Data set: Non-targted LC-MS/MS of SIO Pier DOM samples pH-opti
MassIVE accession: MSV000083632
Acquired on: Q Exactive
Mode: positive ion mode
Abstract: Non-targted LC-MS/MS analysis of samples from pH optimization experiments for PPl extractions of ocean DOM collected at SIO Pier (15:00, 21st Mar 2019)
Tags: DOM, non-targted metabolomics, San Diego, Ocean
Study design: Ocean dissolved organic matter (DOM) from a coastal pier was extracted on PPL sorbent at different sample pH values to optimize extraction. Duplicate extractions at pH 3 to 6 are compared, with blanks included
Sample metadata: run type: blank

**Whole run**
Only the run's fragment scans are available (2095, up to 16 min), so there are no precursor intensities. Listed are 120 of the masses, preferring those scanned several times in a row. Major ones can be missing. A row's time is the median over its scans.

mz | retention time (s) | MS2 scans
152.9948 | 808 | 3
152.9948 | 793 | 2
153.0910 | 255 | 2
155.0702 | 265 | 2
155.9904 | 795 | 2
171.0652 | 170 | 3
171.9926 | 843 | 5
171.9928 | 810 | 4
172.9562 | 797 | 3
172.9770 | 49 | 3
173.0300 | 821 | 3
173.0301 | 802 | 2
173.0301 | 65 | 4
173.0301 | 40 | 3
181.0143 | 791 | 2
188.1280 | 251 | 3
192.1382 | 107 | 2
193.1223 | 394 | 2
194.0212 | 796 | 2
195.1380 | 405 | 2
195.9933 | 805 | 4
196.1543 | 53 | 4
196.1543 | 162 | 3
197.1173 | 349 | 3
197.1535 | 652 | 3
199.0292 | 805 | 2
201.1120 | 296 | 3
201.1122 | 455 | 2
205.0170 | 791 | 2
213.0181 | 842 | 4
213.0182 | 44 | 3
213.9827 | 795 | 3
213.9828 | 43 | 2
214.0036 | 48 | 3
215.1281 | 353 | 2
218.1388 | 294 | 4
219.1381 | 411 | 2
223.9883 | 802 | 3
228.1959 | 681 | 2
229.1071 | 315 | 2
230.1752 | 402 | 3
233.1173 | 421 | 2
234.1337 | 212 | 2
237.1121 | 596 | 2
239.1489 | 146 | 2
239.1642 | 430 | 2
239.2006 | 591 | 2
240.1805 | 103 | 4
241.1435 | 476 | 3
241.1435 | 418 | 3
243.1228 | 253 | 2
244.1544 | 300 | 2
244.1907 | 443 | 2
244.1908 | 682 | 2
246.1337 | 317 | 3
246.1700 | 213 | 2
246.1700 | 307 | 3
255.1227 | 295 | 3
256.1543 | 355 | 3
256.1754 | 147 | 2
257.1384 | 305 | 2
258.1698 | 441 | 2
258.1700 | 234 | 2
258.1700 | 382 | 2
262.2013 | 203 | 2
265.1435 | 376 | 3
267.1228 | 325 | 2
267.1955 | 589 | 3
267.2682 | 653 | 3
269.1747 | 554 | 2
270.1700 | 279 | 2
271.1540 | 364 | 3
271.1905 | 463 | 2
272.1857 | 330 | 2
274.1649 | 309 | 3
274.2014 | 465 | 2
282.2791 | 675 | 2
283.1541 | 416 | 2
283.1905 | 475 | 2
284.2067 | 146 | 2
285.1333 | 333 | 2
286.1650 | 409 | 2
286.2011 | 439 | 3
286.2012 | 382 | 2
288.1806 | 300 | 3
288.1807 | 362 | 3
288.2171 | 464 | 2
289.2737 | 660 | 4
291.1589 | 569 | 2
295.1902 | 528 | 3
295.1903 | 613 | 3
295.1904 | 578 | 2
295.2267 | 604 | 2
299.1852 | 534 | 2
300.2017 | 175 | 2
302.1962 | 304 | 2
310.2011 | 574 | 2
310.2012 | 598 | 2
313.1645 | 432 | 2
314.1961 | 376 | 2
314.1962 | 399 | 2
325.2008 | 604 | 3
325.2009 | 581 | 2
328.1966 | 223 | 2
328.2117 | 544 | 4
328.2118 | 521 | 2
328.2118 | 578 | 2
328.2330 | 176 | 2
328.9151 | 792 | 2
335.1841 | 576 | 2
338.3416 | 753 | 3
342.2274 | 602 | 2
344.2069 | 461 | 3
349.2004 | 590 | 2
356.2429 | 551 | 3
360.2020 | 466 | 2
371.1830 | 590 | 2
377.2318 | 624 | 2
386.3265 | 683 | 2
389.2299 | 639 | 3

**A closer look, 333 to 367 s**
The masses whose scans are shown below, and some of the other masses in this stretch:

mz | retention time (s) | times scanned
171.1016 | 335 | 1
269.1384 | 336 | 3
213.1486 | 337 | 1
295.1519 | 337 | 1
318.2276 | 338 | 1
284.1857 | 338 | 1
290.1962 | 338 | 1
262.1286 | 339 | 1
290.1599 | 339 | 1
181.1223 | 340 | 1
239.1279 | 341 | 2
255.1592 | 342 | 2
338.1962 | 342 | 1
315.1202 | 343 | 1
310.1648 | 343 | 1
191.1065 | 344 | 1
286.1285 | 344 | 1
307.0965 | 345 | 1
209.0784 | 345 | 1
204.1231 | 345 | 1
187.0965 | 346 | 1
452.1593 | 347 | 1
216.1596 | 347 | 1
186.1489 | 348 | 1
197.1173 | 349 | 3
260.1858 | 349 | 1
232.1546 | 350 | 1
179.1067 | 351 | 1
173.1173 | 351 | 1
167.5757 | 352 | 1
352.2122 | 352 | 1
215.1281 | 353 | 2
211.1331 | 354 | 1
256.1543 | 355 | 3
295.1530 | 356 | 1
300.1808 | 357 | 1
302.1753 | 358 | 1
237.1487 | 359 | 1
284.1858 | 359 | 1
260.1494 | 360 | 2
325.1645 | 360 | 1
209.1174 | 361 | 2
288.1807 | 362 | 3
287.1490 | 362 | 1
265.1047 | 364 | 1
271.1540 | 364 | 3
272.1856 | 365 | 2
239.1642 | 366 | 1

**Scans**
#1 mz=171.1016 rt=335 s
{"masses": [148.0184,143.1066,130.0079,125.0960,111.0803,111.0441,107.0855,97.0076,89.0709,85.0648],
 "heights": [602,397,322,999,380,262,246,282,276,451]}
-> C9H15O3+; most likely C9H14O3 as [M+H]+. No structure assigned.
Peak assignments:
  85.0648 C5H9O+ (loss of C4H6O2)
  107.0855 C8H11+ (loss of CH2O2 + H2O)
  111.0441 C6H7O2+ (loss of C3H8O)
  111.0803 C7H11O+ (loss of C2H4O2)
  125.0960 C8H13O+ (loss of CH2O2)
  143.1066 C8H15O2+ (loss of CO)

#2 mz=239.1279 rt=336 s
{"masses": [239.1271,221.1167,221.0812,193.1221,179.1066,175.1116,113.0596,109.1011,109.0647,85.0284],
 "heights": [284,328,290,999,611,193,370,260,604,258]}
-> Ion formula C13H19O4+; adduct and structure open.
Peak assignments:
  85.0284 C4H5O2+ (loss of C9H14O2)
  109.0647 C7H9O+ (loss of C6H10O3)
  109.1011 C8H13+ (loss of C5H6O4)
  113.0596 C6H9O2+ (loss of C7H10O2)
  175.1116 C12H15O+ (loss of CH2O2 + H2O)
  179.1066 C11H15O2+ (loss of C2H4O2)
  193.1221 C12H17O2+ (loss of CH2O2)
  221.1167 C13H17O3+ (loss of H2O)
  239.1271 C13H19O4+ (precursor)

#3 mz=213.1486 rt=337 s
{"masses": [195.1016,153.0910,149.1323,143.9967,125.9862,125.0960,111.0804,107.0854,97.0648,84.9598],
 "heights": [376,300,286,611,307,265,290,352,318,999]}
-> Losses from the precursor: CH2O2 + H2O to 149.1323. By mass alone: 153.0910 C9H13O2+, 149.1323 C11H17+, 125.0960 C8H13O+, 111.0804 C7H11O+, 107.0854 C8H11+, 97.0648 C6H9O+. Formula: undetermined. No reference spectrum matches.

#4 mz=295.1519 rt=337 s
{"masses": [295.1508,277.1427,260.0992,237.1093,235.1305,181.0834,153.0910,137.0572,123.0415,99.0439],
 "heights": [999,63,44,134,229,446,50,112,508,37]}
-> C14H24NaO5+; most likely C14H24O5 as [M+Na]+. No structure assigned. Another ion of the same compound would help confirm this.
Peak assignments:
  99.0439 C5H7O2+ (loss of C9H17NaO3)
  123.0415 C5H8NaO2+ (loss of C9H16O3)
  137.0572 C6H10NaO2+ (loss of C8H14O3)
  153.0910 C9H13O2+ (loss of C5H11NaO3)
  181.0834 C8H14NaO3+ (loss of C6H10O2)
  235.1305 C12H20NaO3+ (loss of C2H4O2)
  237.1093 C11H18NaO4+ (loss of C3H6O)
  295.1508 C14H24NaO5+ (precursor)

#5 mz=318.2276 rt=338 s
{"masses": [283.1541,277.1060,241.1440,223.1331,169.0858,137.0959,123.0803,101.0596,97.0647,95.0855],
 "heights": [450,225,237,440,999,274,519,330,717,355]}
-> Best ion formula, uncertain: C16H32NO5+. This spectrum alone may not be enough to confirm it.
Peak assignments:
  95.0855 C7H11+
  97.0647 C6H9O+
  101.0596 C5H9O2+
  137.0959 C9H13O+
  169.0858 C9H13O3+
  223.1331 C13H19O3+
  241.1440 C13H21O4+

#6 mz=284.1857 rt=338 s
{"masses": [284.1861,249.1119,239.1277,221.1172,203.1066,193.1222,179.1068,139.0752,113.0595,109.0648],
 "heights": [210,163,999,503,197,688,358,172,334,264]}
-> Ion formula C15H26NO4+; adduct and structure open.
Peak assignments:
  109.0648 C7H9O+ (loss of C8H17NO3)
  113.0595 C6H9O2+ (loss of C9H17NO2)
  139.0752 C8H11O2+ (loss of C7H15NO2)
  179.1068 C11H15O2+ (loss of C4H11NO2)
  193.1222 C12H17O2+ (loss of C3H9NO2)
  203.1066 C13H15O2+
  221.1172 C13H17O3+
  239.1277 C13H19O4+ (loss of C2H7N)
  284.1861 C15H26NO4+ (precursor)

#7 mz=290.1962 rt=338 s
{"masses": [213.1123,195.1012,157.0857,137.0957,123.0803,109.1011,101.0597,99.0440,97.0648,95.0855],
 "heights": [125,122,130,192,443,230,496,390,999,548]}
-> Comes out with scan 4, and together they fit one molecule, C14H24O5, as [M+Na]+ there and [M+NH4]+ here. That would make the ion C14H28NO5+.
Peak assignments:
  95.0855 C7H11+ (loss of C7H17NO5)
  97.0648 C6H9O+ (loss of C8H19NO4)
  99.0440 C5H7O2+ (loss of C9H21NO3)
  101.0597 C5H9O2+ (loss of C9H19NO3)
  109.1011 C8H13+ (loss of C6H15NO5)
  137.0957 C9H13O+
  157.0857 C8H13O3+ (loss of C6H15NO2)
  195.1012 C11H15O3+
  213.1123 C11H17O4+

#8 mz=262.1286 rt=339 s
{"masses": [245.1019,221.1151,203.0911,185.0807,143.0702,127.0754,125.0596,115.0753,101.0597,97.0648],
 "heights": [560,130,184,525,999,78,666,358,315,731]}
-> Ion formula C11H20NO6+; adduct and structure open.
Peak assignments:
  97.0648 C6H9O+ (loss of C5H11NO5)
  101.0597 C5H9O2+ (loss of C6H11NO4)
  115.0753 C6H11O2+ (loss of C5H9NO4)
  125.0596 C7H9O2+ (loss of C4H11NO4)
  127.0754 C7H11O2+ (loss of C4H9NO4)
  143.0702 C7H11O3+ (loss of C4H9NO3)
  185.0807 C9H13O4+ (loss of C2H7NO2)
  203.0911 C9H15O5+ (loss of C2H5NO)
  245.1019 C11H17O6+ (loss of NH3)

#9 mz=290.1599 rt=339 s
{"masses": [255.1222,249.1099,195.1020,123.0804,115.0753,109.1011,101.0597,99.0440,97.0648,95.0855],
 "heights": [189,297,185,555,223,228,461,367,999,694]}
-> C13H24NO6+; most likely C13H20O6 as [M+NH4]+. No structure assigned.
Peak assignments:
  95.0855 C7H11+ (loss of C6H13NO6)
  97.0648 C6H9O+ (loss of C7H15NO5)
  99.0440 C5H7O2+ (loss of C8H17NO4)
  101.0597 C5H9O2+ (loss of C8H15NO4)
  109.1011 C8H13+ (loss of C5H11NO6)
  115.0753 C6H11O2+ (loss of C7H13NO4)
  195.1020 C11H15O3+
  255.1222 C13H19O5+ (loss of H2O + NH3)

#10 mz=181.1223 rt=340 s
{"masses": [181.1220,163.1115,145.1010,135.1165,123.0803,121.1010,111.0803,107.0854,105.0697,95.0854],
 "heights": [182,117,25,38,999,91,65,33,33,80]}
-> Ion formula C11H17O2+; adduct and structure open.
Peak assignments:
  95.0854 C7H11+ (loss of C4H6O2)
  111.0803 C7H11O+ (loss of C4H6O)
  121.1010 C9H13+ (loss of C2H4O2)
  163.1115 C11H15O+ (loss of H2O)
  181.1220 C11H17O2+ (precursor)

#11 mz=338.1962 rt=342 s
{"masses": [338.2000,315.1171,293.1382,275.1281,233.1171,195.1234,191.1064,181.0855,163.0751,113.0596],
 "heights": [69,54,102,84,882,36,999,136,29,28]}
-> C18H28NO5+; most likely C18H24O5 as [M+NH4]+. No structure assigned.
Peak assignments:
  181.0855 C10H13O3+ (loss of C8H15NO2)
  191.1064 C12H15O2+ (loss of C6H13NO3)
  233.1171 C14H17O3+ (loss of C4H11NO2)
  275.1281 C16H19O4+
  293.1382 C16H21O5+ (loss of C2H7N)

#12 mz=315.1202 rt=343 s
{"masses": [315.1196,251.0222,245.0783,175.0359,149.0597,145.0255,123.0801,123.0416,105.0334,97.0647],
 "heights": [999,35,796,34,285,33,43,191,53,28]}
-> Best ion formula, uncertain: C16H20NaO5+.
Peak assignments:
  105.0334 C7H5O+
  123.0416 C5H8NaO2+ (loss of C11H12O3)
  145.0255 C7H6NaO2+ (loss of C9H14O3)
  149.0597 C9H9O2+ (loss of C7H11NaO3)
  175.0359 C8H8NaO3+ (loss of C8H12O2)
  245.0783 C12H14NaO4+ (loss of C4H6O)
  315.1196 C16H20NaO5+ (precursor)

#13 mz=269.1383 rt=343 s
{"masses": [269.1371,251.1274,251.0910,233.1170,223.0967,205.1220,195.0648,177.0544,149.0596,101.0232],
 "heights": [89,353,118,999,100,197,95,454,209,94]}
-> Ion formula C14H21O5+; adduct and structure open.
Peak assignments:
  101.0232 C4H5O3+ (loss of C10H16O2)
  149.0596 C9H9O2+ (loss of C5H12O3)
  195.0648 C10H11O4+ (loss of C4H10O)
  205.1220 C13H17O2+ (loss of CH2O2 + H2O)
  223.0967 C12H15O4+ (loss of C2H6O)
  233.1170 C14H17O3+ (loss of 2 H2O)
  251.1274 C14H19O4+ (loss of H2O)
  269.1371 C14H21O5+ (precursor)

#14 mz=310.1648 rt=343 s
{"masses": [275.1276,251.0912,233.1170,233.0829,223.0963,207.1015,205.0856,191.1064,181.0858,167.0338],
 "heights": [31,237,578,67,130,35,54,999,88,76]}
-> Ion formula C16H24NO5+; adduct and structure open.
Peak assignments:
  167.0338 C8H7O4+ (loss of C8H17NO)
  181.0858 C10H13O3+ (loss of C6H11NO2)
  191.1064 C12H15O2+ (loss of C4H9NO3)
  205.0856 C12H13O3+ (loss of C4H11NO2)
  223.0963 C12H15O4+ (loss of C4H9NO)
  233.1170 C14H17O3+ (loss of C2H7NO2)
  251.0912 C13H15O5+ (loss of C3H9N)

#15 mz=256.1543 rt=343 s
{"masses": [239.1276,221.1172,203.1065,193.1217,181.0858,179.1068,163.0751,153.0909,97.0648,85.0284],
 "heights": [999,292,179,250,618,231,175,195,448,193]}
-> C13H22NO4+; most likely C13H18O4 as [M+NH4]+. No structure assigned.
Peak assignments:
  85.0284 C4H5O2+ (loss of C9H17NO2)
  97.0648 C6H9O+ (loss of C7H13NO3)
  153.0909 C9H13O2+ (loss of C4H9NO2)
  163.0751 C10H11O2+
  179.1068 C11H15O2+ (loss of C2H7NO2)
  181.0858 C10H13O3+ (loss of C3H9NO)
  193.1217 C12H17O2+ (loss of CH5NO2)
  203.1065 C13H15O2+ (loss of 2 H2O + NH3)
  221.1172 C13H17O3+ (loss of H2O + NH3)
  239.1276 C13H19O4+ (loss of NH3)

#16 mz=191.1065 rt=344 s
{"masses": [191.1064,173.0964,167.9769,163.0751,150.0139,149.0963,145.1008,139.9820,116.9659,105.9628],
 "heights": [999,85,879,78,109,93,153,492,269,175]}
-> Ion formula C12H15O2+; adduct and structure open. Some main peaks are unassigned, so the spectrum may be mixed.

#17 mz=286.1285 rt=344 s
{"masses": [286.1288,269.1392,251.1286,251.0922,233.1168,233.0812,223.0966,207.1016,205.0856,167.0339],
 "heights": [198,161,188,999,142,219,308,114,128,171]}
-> Best ion formula, uncertain: C13H20NO6+.

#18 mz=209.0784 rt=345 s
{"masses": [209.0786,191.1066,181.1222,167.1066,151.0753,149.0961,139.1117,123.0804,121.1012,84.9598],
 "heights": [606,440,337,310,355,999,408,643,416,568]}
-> Ion formula C9H14NaO4+; adduct and structure open. Another ion of the same compound would help confirm this. Some main peaks are unassigned, so the spectrum may be mixed.

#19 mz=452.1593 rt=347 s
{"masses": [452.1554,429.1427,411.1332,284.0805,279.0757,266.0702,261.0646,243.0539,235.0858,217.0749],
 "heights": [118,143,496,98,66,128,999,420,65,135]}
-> Formula: undetermined. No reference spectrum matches.

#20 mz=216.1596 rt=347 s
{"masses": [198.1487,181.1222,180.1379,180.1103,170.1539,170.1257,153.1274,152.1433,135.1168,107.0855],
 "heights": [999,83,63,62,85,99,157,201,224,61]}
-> C11H22NO3+; most likely C11H21NO3 as [M+H]+. No structure assigned.
Possible structures for C11H21NO3 [M+H]+ (probability):
  0.19 11-amino-11-oxoundecanoic acid, NC(=O)CCCCCCCCCC(=O)O (in silico)
  0.03 11-amino-2-oxoundecanoic acid, NCCCCCCCCCC(=O)C(=O)O
  0.78 not listed
Peak assignments:
  107.0855 C8H11+
  135.1168 C10H15+
  152.1433 C10H18N+ (loss of CH2O2 + H2O)
  153.1274 C10H17O+ (loss of CH5NO2)
  170.1539 C10H20NO+ (loss of CH2O2)
  180.1379 C11H18NO+ (loss of 2 H2O)
  181.1222 C11H17O2+ (loss of H2O + NH3)
  198.1487 C11H20NO2+ (loss of H2O)

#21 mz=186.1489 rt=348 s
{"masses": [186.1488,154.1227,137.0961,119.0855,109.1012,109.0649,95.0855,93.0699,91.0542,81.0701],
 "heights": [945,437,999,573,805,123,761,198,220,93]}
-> Ion formula C10H20NO2+; adduct and structure open.
Peak assignments:
  81.0701 C6H9+ (loss of C4H11NO2)
  91.0542 C7H7+
  93.0699 C7H9+
  95.0855 C7H11+ (loss of C3H9NO2)
  109.0649 C7H9O+
  109.1012 C8H13+ (loss of C2H7NO2)
  119.0855 C9H11+
  137.0961 C9H13O+
  154.1227 C9H16NO+ (loss of CH4O)
  186.1488 C10H20NO2+ (precursor)

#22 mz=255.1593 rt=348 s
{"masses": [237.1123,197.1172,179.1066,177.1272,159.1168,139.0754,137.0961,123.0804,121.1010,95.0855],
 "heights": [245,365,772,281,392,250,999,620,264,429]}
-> C14H23O4+; most likely C14H22O4 as [M+H]+. No structure assigned.
Peak assignments:
  95.0855 C7H11+ (loss of C7H12O4)
  121.1010 C9H13+ (loss of C5H10O4)
  137.0961 C9H13O+ (loss of C5H10O3)
  139.0754 C8H11O2+ (loss of C6H12O2)
  159.1168 C12H15+
  177.1272 C12H17O+ (loss of C2H6O3)
  179.1066 C11H15O2+ (loss of C3H8O2)
  197.1172 C11H17O3+ (loss of C3H6O)

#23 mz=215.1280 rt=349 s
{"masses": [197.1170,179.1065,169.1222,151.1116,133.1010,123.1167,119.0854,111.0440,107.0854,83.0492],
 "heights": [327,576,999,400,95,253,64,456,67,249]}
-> C11H19O4+; most likely C11H18O4 as [M+H]+. No structure assigned.
Peak assignments:
  83.0492 C5H7O+ (loss of C6H12O3)
  107.0854 C8H11+ (loss of C3H8O4)
  111.0440 C6H7O2+ (loss of C5H12O2)
  119.0854 C9H11+
  123.1167 C9H15+ (loss of C2H4O4)
  133.1010 C10H13+
  151.1116 C10H15O+ (loss of CH2O2 + H2O)
  169.1222 C10H17O2+ (loss of CH2O2)
  179.1065 C11H15O2+ (loss of 2 H2O)
  197.1170 C11H17O3+ (loss of H2O)

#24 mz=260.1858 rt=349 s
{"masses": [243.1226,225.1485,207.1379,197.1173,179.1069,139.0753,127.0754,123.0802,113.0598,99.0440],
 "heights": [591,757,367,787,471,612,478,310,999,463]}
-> C13H26NO4+; most likely C13H22O4 as [M+NH4]+. No structure assigned.
Peak assignments:
  99.0440 C5H7O2+ (loss of C8H19NO2)
  113.0598 C6H9O2+ (loss of C7H17NO2)
  127.0754 C7H11O2+ (loss of C6H15NO2)
  139.0753 C8H11O2+
  179.1069 C11H15O2+
  197.1173 C11H17O3+
  207.1379 C13H19O2+ (loss of 2 H2O + NH3)
  225.1485 C13H21O3+ (loss of H2O + NH3)

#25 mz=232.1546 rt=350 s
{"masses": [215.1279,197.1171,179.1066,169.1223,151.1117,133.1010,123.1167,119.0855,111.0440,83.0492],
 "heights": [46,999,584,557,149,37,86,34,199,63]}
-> Comes out with scan 23, and together they fit one molecule, C11H18O4, as [M+H]+ there and [M+NH4]+ here. The ion is then C11H22NO4+.
Peak assignments:
  83.0492 C5H7O+ (loss of C6H15NO3)
  111.0440 C6H7O2+
  123.1167 C9H15+ (loss of C2H7NO4)
  151.1117 C10H15O+
  169.1223 C10H17O2+ (loss of CH5NO2)
  179.1066 C11H15O2+ (loss of 2 H2O + NH3)
  197.1171 C11H17O3+ (loss of H2O + NH3)
  215.1279 C11H19O4+ (loss of NH3)

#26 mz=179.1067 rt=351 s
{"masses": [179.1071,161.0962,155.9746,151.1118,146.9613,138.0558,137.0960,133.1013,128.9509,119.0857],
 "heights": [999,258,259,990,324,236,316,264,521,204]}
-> Elutes with scan 23, and the two masses fit one molecule, C11H18O4, as [M+H]+ there and [M+H-2H2O]+ here. So this ion is probably C11H15O2+.
Possible structures (probability):
  0.11 Loliolide, CC1(C)CC(O)CC2(C)OC(=O)C=C12 as [M+H-H2O]+
  0.04 4a,7-dimethyl-6,8a-dihydro-5H-chromen-2-one, CC1=CC2OC(=O)C=CC2(C)CC1 as [M+H]+
  0.85 not listed
Peak assignments:
  119.0857 C9H11+ (loss of C2H4O2)
  133.1013 C10H13+ (loss of CH2O2)
  137.0960 C9H13O+ (loss of C2H2O)
  151.1118 C10H15O+ (loss of CO)
  161.0962 C11H13O+ (loss of H2O)
  179.1071 C11H15O2+ (precursor)

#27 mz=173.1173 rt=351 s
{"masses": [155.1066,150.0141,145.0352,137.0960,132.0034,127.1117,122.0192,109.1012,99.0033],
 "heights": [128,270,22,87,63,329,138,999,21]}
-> Ion formula C9H17O3+; adduct and structure open.
Peak assignments:
  109.1012 C8H13+ (loss of CH2O2 + H2O)
  127.1117 C8H15O+ (loss of CH2O2)
  137.0960 C9H13O+ (loss of 2 H2O)
  155.1066 C9H15O2+ (loss of H2O)

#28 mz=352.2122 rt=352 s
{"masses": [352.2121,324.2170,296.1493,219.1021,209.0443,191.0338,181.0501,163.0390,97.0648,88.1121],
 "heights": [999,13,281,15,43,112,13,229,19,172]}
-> Losses from the precursor: C4H8 to 296.1493. Ranked ion formulas (unconfirmed): C19H30NO5+ 0.81. If C19H30NO5+: fragment formulas: 324.2170 C18H30NO4+, 296.1493 C15H22NO5+, 219.1021 C13H15O3+, 209.0443 C10H9O5+, 191.0338 C10H7O4+, 181.0501 C9H9O4+, 163.0390 C9H7O3+, 97.0648 C6H9O+, 88.1121 C5H14N+. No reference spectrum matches.

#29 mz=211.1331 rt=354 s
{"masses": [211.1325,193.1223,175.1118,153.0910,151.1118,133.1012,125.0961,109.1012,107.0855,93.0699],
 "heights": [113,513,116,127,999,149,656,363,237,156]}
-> C12H19O3+; most likely C12H18O3 as [M+H]+. No structure assigned.
Peak assignments:
  93.0699 C7H9+ (loss of C5H10O3)
  107.0855 C8H11+ (loss of C4H8O3)
  109.1012 C8H13+ (loss of C4H6O3)
  125.0961 C8H13O+ (loss of C4H6O2)
  133.1012 C10H13+ (loss of C2H6O3)
  151.1118 C10H15O+ (loss of C2H4O2)
  153.0910 C9H13O2+ (loss of C3H6O)
  175.1118 C12H15O+ (loss of 2 H2O)
  193.1223 C12H17O2+ (loss of H2O)
  211.1325 C12H19O3+ (precursor)

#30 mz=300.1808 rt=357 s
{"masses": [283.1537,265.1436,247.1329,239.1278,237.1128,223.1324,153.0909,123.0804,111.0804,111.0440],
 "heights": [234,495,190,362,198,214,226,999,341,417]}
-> C15H26NO5+; most likely C15H22O5 as [M+NH4]+. No structure assigned.
Peak assignments:
  111.0440 C6H7O2+ (loss of C9H19NO3)
  111.0804 C7H11O+ (loss of C8H15NO4)
  153.0909 C9H13O2+ (loss of C6H13NO3)
  223.1324 C13H19O3+ (loss of C2H7NO2)
  237.1128 C13H17O4+
  239.1278 C13H19O4+ (loss of C2H7NO)
  247.1329 C15H19O3+ (loss of 2 H2O + NH3)
  265.1436 C15H21O4+ (loss of H2O + NH3)
  283.1537 C15H23O5+ (loss of NH3)

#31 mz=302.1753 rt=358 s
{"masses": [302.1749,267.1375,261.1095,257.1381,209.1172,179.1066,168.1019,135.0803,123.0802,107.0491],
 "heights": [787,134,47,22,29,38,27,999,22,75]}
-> Ion formula C18H24NO3+; adduct and structure open. Likely class: Benzene and substituted derivatives.
Peak assignments:
  107.0491 C7H7O+ (loss of C11H17NO2)
  135.0803 C9H11O+ (loss of C9H13NO2)
  267.1375 C18H19O2+ (loss of H2O + NH3)
  302.1749 C18H24NO3+ (precursor)

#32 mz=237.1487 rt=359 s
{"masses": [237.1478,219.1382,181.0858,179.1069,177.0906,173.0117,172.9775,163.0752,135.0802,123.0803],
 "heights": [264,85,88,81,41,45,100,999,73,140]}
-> Ion formula C14H21O3+; adduct and structure open.
Possible structures for C14H20O3 [M+H]+ (probability):
  0.06 CC(C)=CC1=C(O)C(C)(C)C(=O)C(C)(C)C1=O
  0.05 2,2,5,5,7,7-hexamethyl-3H-1-benzofuran-4,6-dione, CC1(C)CC2=C(O1)C(C)(C)C(=O)C(C)(C)C2=O
  0.05 5-hydroxy-2,2,5,7,8-pentamethyl-3,4-dihydrochromen-6-one, CC1=C(C)C2=C(CCC(C)(C)O2)C(C)(O)C1=O
  0.04 3-methylidene-4-(7-methyl-5-oxooct-6-enyl)oxolan-2-one, C=C1C(=O)OCC1CCCCC(=O)C=C(C)C
  0.80 not listed
Peak assignments:
  135.0802 C9H11O+ (loss of C5H10O2)
  163.0752 C10H11O2+ (loss of C4H10O)
  177.0906 C11H13O2+ (loss of C3H8O)
  179.1069 C11H15O2+ (loss of C3H6O)
  181.0858 C10H13O3+ (loss of C4H8)
  219.1382 C14H19O2+ (loss of H2O)
  237.1478 C14H21O3+ (precursor)

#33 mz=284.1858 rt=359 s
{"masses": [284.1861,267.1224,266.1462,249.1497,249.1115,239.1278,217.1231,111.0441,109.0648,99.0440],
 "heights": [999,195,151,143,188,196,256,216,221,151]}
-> C15H26NO4+; most likely C15H22O4 as [M+NH4]+. No structure assigned.
Peak assignments:
  99.0440 C5H7O2+ (loss of C10H19NO2)
  109.0648 C7H9O+ (loss of C8H17NO3)
  111.0441 C6H7O2+ (loss of C9H19NO2)
  217.1231 C14H17O2+
  239.1278 C13H19O4+ (loss of C2H7N)
  284.1861 C15H26NO4+ (precursor)

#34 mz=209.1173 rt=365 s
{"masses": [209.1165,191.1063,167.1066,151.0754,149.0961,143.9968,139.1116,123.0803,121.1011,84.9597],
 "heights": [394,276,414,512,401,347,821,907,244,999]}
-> Ion formula C12H17O3+; adduct and structure open.
Peak assignments:
  121.1011 C9H13+ (loss of C3H4O3)
  139.1116 C9H15O+ (loss of C3H2O2)
  149.0961 C10H13O+ (loss of C2H4O2)
  151.0754 C9H11O2+ (loss of C3H6O)
  167.1066 C10H15O2+ (loss of C2H2O)
  191.1063 C12H15O2+ (loss of H2O)
  209.1165 C12H17O3+ (precursor)

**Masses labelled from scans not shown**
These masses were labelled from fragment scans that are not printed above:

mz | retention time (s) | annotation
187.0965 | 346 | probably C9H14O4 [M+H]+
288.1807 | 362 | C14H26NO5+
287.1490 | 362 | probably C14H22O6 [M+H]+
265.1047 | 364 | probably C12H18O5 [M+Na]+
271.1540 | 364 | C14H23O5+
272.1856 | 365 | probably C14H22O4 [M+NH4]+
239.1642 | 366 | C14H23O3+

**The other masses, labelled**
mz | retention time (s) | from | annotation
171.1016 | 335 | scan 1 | probably C9H14O3 [M+H]+
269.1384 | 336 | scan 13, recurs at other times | C14H21O5+ (perhaps background, or a peak's tail)
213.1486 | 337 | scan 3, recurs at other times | unassigned (perhaps background, or a peak's tail)
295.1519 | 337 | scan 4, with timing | probably [M+Na]+ of the molecule that gives 290.1962 (C14H24O5)
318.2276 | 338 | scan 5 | tentatively C16H32NO5+
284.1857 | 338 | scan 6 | C15H26NO4+
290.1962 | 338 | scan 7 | probably C14H24O5 [M+NH4]+
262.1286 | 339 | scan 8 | C11H20NO6+
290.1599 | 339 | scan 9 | probably C13H20O6 [M+NH4]+
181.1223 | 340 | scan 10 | C11H17O2+
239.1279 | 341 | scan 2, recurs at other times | C13H19O4+ (perhaps background, or a peak's tail)
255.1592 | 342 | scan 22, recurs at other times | probably C14H22O4 [M+H]+ (perhaps background, or a peak's tail)
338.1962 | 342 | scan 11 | probably C18H24O5 [M+NH4]+
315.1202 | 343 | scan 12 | tentatively C16H20NaO5+
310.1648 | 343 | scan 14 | C16H24NO5+
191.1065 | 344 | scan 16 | probably C12H15O2+ (the spectrum may be mixed)
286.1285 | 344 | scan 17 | tentatively C13H20NO6+
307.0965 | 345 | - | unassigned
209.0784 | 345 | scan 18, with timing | probably [M+Na]+ of the molecule that gives 187.0965 (C9H14O4)
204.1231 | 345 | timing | probably [M+NH4]+ of the molecule that gives 187.0965 (C9H14O4)
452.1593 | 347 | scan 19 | unassigned
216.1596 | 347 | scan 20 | probably C11H21NO3 [M+H]+
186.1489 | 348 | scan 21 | C10H20NO2+
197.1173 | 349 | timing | probably [M+H-H2O]+ of the molecule that gives 215.1281 (C11H18O4)
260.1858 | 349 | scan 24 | probably C13H22O4 [M+NH4]+
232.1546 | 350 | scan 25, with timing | probably [M+NH4]+ of the molecule that gives 215.1281 (C11H18O4)
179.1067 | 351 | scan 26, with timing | probably [M+H-2H2O]+ of the molecule that gives 215.1281 (C11H18O4)
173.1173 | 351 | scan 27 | C9H17O3+
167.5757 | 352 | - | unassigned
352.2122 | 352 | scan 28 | unassigned
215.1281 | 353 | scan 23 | probably C11H18O4 [M+H]+
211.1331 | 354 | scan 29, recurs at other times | probably C12H18O3 [M+H]+ (perhaps background, or a peak's tail)
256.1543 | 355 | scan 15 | probably C13H18O4 [M+NH4]+
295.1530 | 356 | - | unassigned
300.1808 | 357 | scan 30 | probably C15H22O5 [M+NH4]+
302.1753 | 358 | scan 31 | C18H24NO3+
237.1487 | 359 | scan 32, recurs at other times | C14H21O3+ (perhaps background, or a peak's tail)
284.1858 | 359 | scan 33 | probably C15H22O4 [M+NH4]+
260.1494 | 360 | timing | probably [M+NH4]+ of the molecule that gives 265.1047 (C12H18O5)
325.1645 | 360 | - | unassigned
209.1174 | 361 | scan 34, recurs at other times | C12H17O3+ (perhaps background, or a peak's tail)

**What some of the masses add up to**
- At 338 s, 2 masses probably come from one molecule, C14H24O5: 290.1962 [M+NH4]+ and 295.1519 [M+Na]+.
- At 346 s, 3 masses probably come from one molecule, C9H14O4: 187.0965 [M+H]+, 209.0784 [M+Na]+ and 204.1231 [M+NH4]+.
- At 353 s, 4 masses probably come from one molecule, C11H18O4: 215.1281 [M+H]+, 232.1546 [M+NH4]+, 197.1173 [M+H-H2O]+ and 179.1067 [M+H-2H2O]+.
- At 364 s, 2 masses probably come from one molecule, C12H18O5: 265.1047 [M+Na]+ and 260.1494 [M+NH4]+.